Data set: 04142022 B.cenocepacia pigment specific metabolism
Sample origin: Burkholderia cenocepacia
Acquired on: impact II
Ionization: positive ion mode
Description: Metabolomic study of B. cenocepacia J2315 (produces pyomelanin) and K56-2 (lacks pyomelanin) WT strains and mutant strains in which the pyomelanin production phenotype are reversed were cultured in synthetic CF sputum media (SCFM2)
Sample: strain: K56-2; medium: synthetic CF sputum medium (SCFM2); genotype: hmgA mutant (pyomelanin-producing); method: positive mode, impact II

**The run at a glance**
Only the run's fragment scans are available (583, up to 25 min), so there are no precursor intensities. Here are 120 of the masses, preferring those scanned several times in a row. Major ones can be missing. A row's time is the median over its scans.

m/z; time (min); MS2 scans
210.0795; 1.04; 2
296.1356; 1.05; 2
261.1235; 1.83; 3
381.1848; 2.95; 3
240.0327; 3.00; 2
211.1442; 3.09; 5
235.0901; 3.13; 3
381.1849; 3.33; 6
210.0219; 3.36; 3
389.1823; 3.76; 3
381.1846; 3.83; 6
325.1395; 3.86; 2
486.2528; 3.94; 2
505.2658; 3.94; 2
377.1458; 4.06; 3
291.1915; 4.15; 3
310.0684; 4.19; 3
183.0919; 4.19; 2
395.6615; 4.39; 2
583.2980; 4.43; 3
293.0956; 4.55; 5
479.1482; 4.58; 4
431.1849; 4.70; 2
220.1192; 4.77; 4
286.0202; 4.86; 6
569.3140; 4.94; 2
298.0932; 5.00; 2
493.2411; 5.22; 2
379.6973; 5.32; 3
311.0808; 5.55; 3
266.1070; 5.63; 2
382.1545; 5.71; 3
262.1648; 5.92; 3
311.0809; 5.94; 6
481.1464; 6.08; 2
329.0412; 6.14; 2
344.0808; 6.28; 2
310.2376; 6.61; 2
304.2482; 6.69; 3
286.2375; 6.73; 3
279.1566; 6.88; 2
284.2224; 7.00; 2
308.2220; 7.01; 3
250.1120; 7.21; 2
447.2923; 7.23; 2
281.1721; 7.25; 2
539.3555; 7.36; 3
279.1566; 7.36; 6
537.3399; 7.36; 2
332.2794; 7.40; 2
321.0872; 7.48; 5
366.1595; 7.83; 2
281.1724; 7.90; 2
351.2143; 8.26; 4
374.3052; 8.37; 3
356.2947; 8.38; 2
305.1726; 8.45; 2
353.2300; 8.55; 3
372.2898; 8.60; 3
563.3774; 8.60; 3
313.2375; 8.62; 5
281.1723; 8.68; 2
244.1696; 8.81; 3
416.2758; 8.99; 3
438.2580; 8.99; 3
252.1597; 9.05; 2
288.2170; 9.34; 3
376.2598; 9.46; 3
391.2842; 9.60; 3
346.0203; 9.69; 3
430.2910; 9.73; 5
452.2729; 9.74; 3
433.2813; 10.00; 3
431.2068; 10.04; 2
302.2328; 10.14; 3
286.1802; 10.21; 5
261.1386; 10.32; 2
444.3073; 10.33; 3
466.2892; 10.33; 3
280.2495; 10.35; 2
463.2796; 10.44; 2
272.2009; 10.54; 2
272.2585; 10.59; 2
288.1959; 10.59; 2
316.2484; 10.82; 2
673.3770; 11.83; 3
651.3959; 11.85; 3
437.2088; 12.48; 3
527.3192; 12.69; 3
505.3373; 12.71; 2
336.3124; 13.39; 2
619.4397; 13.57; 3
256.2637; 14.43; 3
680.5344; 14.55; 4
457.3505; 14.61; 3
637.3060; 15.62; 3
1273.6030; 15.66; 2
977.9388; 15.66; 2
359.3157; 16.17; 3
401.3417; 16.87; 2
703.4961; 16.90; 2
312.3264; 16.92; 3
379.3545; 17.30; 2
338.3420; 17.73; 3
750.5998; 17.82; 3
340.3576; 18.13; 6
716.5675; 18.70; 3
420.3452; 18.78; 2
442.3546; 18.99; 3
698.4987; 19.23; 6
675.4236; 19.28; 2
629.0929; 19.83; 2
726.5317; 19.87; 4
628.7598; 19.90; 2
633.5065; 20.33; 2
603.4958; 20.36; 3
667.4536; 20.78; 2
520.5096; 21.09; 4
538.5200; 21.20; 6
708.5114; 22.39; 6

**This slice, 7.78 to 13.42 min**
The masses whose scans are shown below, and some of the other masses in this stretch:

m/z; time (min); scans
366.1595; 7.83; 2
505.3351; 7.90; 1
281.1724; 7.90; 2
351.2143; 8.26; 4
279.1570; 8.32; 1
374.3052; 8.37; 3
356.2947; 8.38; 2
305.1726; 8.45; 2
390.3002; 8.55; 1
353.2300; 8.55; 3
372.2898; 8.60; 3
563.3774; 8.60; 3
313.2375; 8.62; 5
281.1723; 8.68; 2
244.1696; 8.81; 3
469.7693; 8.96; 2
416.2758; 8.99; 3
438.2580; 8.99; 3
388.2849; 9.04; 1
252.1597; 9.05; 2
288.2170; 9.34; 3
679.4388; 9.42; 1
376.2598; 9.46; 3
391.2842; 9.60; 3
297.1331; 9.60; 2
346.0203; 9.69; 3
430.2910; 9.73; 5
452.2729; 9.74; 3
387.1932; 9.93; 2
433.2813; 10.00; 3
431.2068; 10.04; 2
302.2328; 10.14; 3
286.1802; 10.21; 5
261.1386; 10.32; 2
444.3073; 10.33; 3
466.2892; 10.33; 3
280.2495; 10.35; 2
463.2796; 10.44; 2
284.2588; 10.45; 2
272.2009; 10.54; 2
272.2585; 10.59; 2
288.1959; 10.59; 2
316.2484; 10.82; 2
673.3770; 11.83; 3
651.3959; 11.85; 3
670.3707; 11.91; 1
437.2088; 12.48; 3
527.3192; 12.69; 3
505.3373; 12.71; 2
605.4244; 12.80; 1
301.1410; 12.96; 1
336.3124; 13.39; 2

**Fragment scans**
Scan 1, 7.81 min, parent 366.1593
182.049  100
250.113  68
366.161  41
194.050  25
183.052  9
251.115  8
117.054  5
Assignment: Likely formula C16H23N5O3S ([M+H]+, ion C16H24N5O3S+). Class: Purine nucleosides.
Chance of each structure for C16H23N5O3S [M+H]+:
19% CSc1nc(NCC=C(C)C)c2ncn(C3CC(O)C(CO)O3)c2n1 (in silico)
81% none of these
Annotated peaks:
m/z 117.054 C5H9O3+
m/z 182.049 C6H8N5S+
m/z 194.050 C7H8N5S+
m/z 250.113 C11H16N5S+
m/z 366.161 precursor

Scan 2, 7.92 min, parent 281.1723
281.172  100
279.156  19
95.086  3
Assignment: Likely formula C14H26O4 ([M+Na]+, ion C14H26NaO4+).

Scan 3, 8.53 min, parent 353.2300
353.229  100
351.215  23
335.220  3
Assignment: Ion formula probably C18H34NaO5+. A better scan would help confirm this.

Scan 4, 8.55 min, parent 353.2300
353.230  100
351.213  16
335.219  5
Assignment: Ion formula probably C18H34NaO5+. A better scan would help confirm this.

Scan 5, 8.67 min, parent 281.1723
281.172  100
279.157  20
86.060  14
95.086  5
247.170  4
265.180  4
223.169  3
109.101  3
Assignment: Ion formula C14H26NaO4+; adduct and structure open. A better scan would help confirm this.

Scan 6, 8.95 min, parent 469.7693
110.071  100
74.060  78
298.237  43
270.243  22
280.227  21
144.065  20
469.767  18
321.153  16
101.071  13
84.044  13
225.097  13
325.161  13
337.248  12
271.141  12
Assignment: By mass alone: 110.071 C5H8N3+, 101.071 C4H9N2O+, 84.044 C4H6NO+, 74.060 C3H8NO+. No formula scored well. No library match.

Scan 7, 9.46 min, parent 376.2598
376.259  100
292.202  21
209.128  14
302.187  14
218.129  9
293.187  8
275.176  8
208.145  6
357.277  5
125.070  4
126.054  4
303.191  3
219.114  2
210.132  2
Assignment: [M+H]+ of C21H33N3O3, probably CC(C)(C)C(=O)Nc1cc(NC(=O)C(C)(C)C)cc(NC(=O)C(C)(C)C)c1. Class: Benzene and substituted derivatives.
Chance of each structure for C21H33N3O3 [M+H]+:
70% CC(C)(C)C(=O)Nc1cc(NC(=O)C(C)(C)C)cc(NC(=O)C(C)(C)C)c1
30% none of these
Annotated peaks:
m/z 125.070 C6H9N2O+
m/z 126.054 C6H8NO2+
m/z 208.145 C11H18N3O+
m/z 209.128 C11H17N2O2+
m/z 218.129 C12H16N3O+
m/z 275.176 C16H23N2O2+ from *c1cc(NC(=O)C(C)(C)C)cc(NC(=O)C(C)(C)C)c1
m/z 292.202 C16H26N3O2+ from *Nc1cc(NC(=O)C(C)(C)C)cc(NC(=O)C(C)(C)C)c1
m/z 293.187 C16H25N2O3+ loss of C5H9N
m/z 302.187 C17H24N3O2+ loss of C4H10O
m/z 376.259 precursor

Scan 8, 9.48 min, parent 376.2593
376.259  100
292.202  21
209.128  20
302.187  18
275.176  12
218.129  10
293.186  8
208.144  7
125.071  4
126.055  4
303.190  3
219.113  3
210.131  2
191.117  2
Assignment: [M+H]+ of C21H33N3O3, probably CC(C)(C)C(=O)Nc1cc(NC(=O)C(C)(C)C)cc(NC(=O)C(C)(C)C)c1. Class: Benzene and substituted derivatives.
Chance of each structure for C21H33N3O3 [M+H]+:
71% CC(C)(C)C(=O)Nc1cc(NC(=O)C(C)(C)C)cc(NC(=O)C(C)(C)C)c1
29% none of these
Annotated peaks:
m/z 125.071 C6H9N2O+
m/z 126.055 C6H8NO2+
m/z 191.117 C11H15N2O+
m/z 208.144 C11H18N3O+
m/z 209.128 C11H17N2O2+
m/z 218.129 C12H16N3O+
m/z 219.113 C12H15N2O2+
m/z 275.176 C16H23N2O2+ from *c1cc(NC(=O)C(C)(C)C)cc(NC(=O)C(C)(C)C)c1
m/z 292.202 C16H26N3O2+ from *Nc1cc(NC(=O)C(C)(C)C)cc(NC(=O)C(C)(C)C)c1
m/z 293.186 C16H25N2O3+ loss of C5H9N
m/z 302.187 C17H24N3O2+ loss of C4H10O
m/z 376.259 precursor

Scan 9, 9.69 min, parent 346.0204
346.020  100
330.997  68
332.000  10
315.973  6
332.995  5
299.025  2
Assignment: Candidate ion formulas, none certain: C16H12NO4S2+ 0.14. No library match.

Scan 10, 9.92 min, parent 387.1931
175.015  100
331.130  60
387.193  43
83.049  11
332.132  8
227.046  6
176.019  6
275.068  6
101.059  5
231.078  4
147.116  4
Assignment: Mass differences fit C4H8 to 331.130. Candidate ion formulas, none certain: C19H32O6P+ 0.59; C24H28NaO3+ 0.11. The first would be C19H31O6P as [M+H]+. Under C19H32O6P+: fragment formulas: 331.130 C15H24O6P+, 275.068 C11H16O6P+, 231.078 C10H16O4P+, 227.046 C10H12O4P+, 175.015 C6H8O4P+, 147.116 C11H15+, 101.059 C5H9O2+, 83.049 C5H7O+. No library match.

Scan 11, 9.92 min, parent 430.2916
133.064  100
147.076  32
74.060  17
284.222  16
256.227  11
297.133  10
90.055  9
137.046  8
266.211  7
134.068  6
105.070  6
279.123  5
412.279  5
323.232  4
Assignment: Likely formula C21H39N3O6 ([M+H]+, ion C21H40N3O6+). Class: Carboxylic acids and derivatives. A better scan would help confirm this.
Chance of each structure for C21H39N3O6 [M+H]+:
13% CCCCCCCCCCCC(=O)NC(C(=O)NCC(=O)NC(C)C(=O)O)C(C)O (in silico)
87% none of these
Annotated peaks:
m/z 74.060 C3H8NO+
m/z 90.055 C3H8NO2+
m/z 105.070 C8H9+
m/z 133.064 C9H9O+
m/z 147.076 C5H11N2O3+
m/z 256.227 C15H30NO2+
m/z 266.211 C16H28NO2+
m/z 284.222 C16H30NO3+

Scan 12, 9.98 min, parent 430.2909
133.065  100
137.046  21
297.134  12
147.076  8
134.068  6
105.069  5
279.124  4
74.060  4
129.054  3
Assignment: By mass alone: 137.046 C5H5N4O+. Candidate ion formulas, none certain: C21H40N3O6+ 0.10. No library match.

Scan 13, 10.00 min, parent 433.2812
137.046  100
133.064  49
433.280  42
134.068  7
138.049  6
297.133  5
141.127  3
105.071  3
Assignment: By mass alone: 137.046 C5H5N4O+, 133.064 C9H9O+. Candidate ion formulas, none certain: C23H37N4O4+ 0.34. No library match.

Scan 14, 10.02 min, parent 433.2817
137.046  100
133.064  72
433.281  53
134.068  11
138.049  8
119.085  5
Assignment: By mass alone: 137.046 C5H5N4O+, 133.064 C9H9O+. No formula scored well. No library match.

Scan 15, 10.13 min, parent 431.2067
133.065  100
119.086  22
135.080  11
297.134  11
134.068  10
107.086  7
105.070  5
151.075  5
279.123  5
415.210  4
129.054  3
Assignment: Ion formula probably C24H31O7+.
Annotated peaks:
m/z 105.070 C8H9+
m/z 107.086 C8H11+
m/z 119.086 C9H11+
m/z 133.065 C9H9O+
m/z 135.080 C9H11O+
m/z 151.075 C9H11O2+
m/z 279.123 C15H19O5+
m/z 297.134 C15H21O6+

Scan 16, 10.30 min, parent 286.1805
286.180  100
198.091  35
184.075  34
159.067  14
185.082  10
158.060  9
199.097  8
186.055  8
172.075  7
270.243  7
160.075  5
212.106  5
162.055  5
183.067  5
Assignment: No formula scored well. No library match.

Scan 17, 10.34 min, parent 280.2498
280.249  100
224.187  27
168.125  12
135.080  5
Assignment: Likely formula C15H29N5 ([M+H]+, ion C15H30N5+). A better scan would help confirm this.
Annotated peaks:
m/z 135.080 C7H9N3+•
m/z 168.125 C7H14N5+
m/z 224.187 C11H22N5+ loss of C4H8
m/z 280.249 precursor

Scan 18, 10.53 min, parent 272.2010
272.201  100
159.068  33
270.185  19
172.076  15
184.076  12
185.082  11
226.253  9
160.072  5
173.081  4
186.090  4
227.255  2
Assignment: Candidate ion formulas, none certain: C18H26NO+ 0.66. The first would be C18H25NO as [M+H]+. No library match.

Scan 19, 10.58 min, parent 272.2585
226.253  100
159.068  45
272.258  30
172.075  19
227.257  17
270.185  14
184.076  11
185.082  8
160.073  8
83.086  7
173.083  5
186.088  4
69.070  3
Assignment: Ion formula probably C16H34NO2+. This spectrum alone may not be enough to confirm it.

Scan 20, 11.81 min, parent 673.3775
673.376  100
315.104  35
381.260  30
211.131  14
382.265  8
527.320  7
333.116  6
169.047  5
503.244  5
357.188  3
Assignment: [M+Na]+ of C32H58O13; a weak lead is Rha-Rha-C10-C10, CCCCCCCC(CC(=O)O)OC(=O)CC(CCCCCCC)OC1OC(C)C(O)C(O)C1OC1OC(C)C(O)C(O)C1O or something close to it.
Annotated peaks:
m/z 169.047 C6H10NaO4+
m/z 211.131 C10H20NaO3+
m/z 315.104 C12H20NaO8+
m/z 333.116 C12H22NaO9+
m/z 357.188 C16H30NaO7+
m/z 381.260 C20H38NaO5+
m/z 673.376 precursor

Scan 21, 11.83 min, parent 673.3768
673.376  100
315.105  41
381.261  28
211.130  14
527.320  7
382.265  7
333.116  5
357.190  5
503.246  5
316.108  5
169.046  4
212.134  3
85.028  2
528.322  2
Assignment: [M+Na]+ of C32H58O13; a weak lead is Rha-Rha-C10-C10, CCCCCCCC(CC(=O)O)OC(=O)CC(CCCCCCC)OC1OC(C)C(O)C(O)C1OC1OC(C)C(O)C(O)C1O or something close to it. Class: Fatty Acyls.
Annotated peaks:
m/z 85.028 C4H5O2+
m/z 169.046 C6H10NaO4+
m/z 211.130 C10H20NaO3+
m/z 315.105 C12H20NaO8+
m/z 333.116 C12H22NaO9+
m/z 357.190 C18H29O7+
m/z 381.261 C20H38NaO5+
m/z 503.246 C22H40NaO11+
m/z 673.376 precursor

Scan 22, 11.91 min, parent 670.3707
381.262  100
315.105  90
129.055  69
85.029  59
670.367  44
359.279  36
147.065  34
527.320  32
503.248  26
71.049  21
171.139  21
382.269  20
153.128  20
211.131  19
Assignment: By mass alone: 153.128 C10H17O+, 147.065 C6H11O4+, 129.055 C6H9O3+, 85.029 C4H5O2+, 71.049 C4H7O+. Candidate ion formulas, none certain: C36H52N3O9+ 0.10. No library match.

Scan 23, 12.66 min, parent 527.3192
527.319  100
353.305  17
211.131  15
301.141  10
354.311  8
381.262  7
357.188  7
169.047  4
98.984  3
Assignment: [M+Na]+ of C26H48O9; a weak lead is Rha-C10-C10, CCCCCCCC(CC(=O)O)OC(=O)CC(CCCCCCC)OC1OC(C)C(O)C(O)C1O or something close to it. Class: Fatty Acyls.
Annotated peaks:
m/z 169.047 C6H10NaO4+
m/z 211.131 C10H20NaO3+
m/z 353.305 C22H41O3+
m/z 357.188 C16H30NaO7+
m/z 381.262 C20H38NaO5+
m/z 527.319 precursor

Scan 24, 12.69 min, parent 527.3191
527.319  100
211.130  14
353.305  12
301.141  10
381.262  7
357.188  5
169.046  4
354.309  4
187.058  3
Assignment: [M+Na]+ of C26H48O9; a weak lead is Rha-C10-C10, CCCCCCCC(CC(=O)O)OC(=O)CC(CCCCCCC)OC1OC(C)C(O)C(O)C1O or something close to it. Class: Fatty Acyls.
Annotated peaks:
m/z 169.046 C6H10NaO4+
m/z 187.058 C6H12NaO5+
m/z 211.130 C10H20NaO3+
m/z 353.305 C22H41O3+
m/z 357.188 C16H30NaO7+
m/z 381.262 C20H38NaO5+
m/z 527.319 precursor

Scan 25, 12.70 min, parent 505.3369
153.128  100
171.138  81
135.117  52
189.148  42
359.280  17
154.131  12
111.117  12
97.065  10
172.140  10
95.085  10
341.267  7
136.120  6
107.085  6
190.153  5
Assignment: Appears at about the same time as scan 23, and together they fit one molecule, C26H48O9, as [M+Na]+ there and [M+H]+ here. Putatively Rha-C10-C10 (C26H48O9, [M+H]+): CCCCCCCC(CC(=O)O)OC(=O)CC(CCCCCCC)OC1OC(C)C(O)C(O)C1O Stereochemistry is not determined. (Lipids and lipid-like molecules / Fatty Acyls).
Annotated peaks:
m/z 95.085 C7H11+
m/z 97.065 C6H9O+
m/z 107.085 C8H11+
m/z 111.117 C8H15+
m/z 135.117 C10H15+
m/z 153.128 C10H17O+
m/z 171.138 C10H19O2+
m/z 189.148 C10H21O3+

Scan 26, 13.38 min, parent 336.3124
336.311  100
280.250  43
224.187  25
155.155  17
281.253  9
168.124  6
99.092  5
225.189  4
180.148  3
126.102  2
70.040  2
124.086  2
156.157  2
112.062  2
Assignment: [M+H]+ of C19H37N5; best candidate, uncertain: 2-N,2-N,4-N,4-N-tetrabutyl-1,3,5-triazine-2,4-diamine, CCCCN(CCCC)c1ncnc(N(CCCC)CCCC)n1.
Chance of each structure for C19H37N5 [M+H]+:
60% 2-N,2-N,4-N,4-N-tetrabutyl-1,3,5-triazine-2,4-diamine, CCCCN(CCCC)c1ncnc(N(CCCC)CCCC)n1
3% CC(C)CN(CC(C)C)c1ncnc(N(CC(C)C)CC(C)C)n1 (in silico)
37% none of these
Annotated peaks:
m/z 99.092 C5H11N2+
m/z 126.102 C6H12N3+
m/z 155.155 C9H19N2+
m/z 168.124 C7H14N5+
m/z 224.187 C11H22N5+
m/z 280.250 C15H30N5+ loss of C4H8
m/z 336.311 precursor

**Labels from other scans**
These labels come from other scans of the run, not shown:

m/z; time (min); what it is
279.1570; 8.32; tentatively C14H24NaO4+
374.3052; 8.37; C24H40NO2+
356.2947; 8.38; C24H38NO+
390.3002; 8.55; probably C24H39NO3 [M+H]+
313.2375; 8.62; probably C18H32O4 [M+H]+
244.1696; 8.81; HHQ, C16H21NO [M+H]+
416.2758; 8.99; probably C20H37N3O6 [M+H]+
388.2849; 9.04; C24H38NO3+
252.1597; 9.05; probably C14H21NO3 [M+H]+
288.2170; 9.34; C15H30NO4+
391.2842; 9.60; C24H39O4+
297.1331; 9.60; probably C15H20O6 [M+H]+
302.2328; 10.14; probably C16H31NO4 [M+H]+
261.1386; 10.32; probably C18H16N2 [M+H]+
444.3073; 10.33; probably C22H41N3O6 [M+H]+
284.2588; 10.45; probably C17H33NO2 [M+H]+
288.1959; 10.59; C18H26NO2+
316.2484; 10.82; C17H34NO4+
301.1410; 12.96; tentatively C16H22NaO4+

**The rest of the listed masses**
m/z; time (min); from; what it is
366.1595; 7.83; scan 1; probably C16H23N5O3S [M+H]+
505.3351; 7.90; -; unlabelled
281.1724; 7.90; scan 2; probably C14H26O4 [M+Na]+
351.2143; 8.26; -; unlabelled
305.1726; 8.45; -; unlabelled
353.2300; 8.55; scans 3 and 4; tentatively C18H34NaO5+
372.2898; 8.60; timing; probably [M+H-H2O]+ of the molecule that gives 390.3002 (C24H39NO3)
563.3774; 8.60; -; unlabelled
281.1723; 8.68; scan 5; probably C14H26NaO4+
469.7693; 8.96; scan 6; unlabelled
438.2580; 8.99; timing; probably [M+Na]+ of the molecule that gives 416.2758 (C20H37N3O6)
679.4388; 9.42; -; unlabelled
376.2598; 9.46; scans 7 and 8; likely CC(C)(C)C(=O)Nc1cc(NC(=O)C(C)(C)C)cc(NC(=O)C(C)(C)C)c1, C21H33N3O3 [M+H]+, usually a lab contaminant
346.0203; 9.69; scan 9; unlabelled
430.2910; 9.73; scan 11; probably C21H39N3O6 [M+H]+
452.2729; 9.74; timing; probably [M+Na]+ of the molecule that gives 430.2910 (C21H39N3O6)
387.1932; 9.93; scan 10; unlabelled
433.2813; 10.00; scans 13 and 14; unlabelled
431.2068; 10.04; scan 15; tentatively C24H31O7+
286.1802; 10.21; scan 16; unlabelled
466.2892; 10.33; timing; probably [M+Na]+ of the molecule that gives 444.3073 (C22H41N3O6)
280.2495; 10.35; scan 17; probably C15H29N5 [M+H]+
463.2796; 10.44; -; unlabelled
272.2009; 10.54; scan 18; unlabelled
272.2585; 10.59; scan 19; tentatively C16H34NO2+
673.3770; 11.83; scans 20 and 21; tentatively Rha-Rha-C10-C10 or an isomer, C32H58O13 [M+Na]+
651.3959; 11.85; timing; probably [M+H]+ of the molecule that gives 673.3770 (tentatively Rha-Rha-C10-C10 or an isomer)
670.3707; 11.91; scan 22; unlabelled
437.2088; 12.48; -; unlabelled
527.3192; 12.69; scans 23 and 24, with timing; probably [M+Na]+ of the molecule that gives 505.3373 (putatively Rha-C10-C10 or an isomer)
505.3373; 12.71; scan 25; putatively Rha-C10-C10 or an isomer, C26H48O9 [M+H]+
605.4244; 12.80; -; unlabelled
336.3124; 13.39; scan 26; tentatively 2-N,2-N,4-N,4-N-tetrabutyl-1,3,5-triazine-2,4-diamine, C19H37N5 [M+H]+, usually a lab contaminant

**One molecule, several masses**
- At 8.55 min, 2 masses probably come from one molecule, C24H39NO3: 390.3002 [M+H]+ and 372.2898 [M+H-H2O]+.
- At 8.99 min, 2 masses probably come from one molecule, C20H37N3O6: 416.2758 [M+H]+ and 438.2580 [M+Na]+.
- At 9.73 min, 2 masses probably come from one molecule, C21H39N3O6: 430.2910 [M+H]+ and 452.2729 [M+Na]+.
- At 10.33 min, 2 masses probably come from one molecule, C22H41N3O6: 444.3073 [M+H]+ and 466.2892 [M+Na]+.
- At 11.83 min, 2 masses probably come from one molecule, tentatively Rha-Rha-C10-C10 or an isomer (C32H58O13): 673.3770 [M+Na]+ and 651.3959 [M+H]+.
- At 12.71 min, 2 masses probably come from one molecule, putatively Rha-C10-C10 or an isomer (C26H48O9): 505.3373 [M+H]+ and 527.3192 [M+Na]+.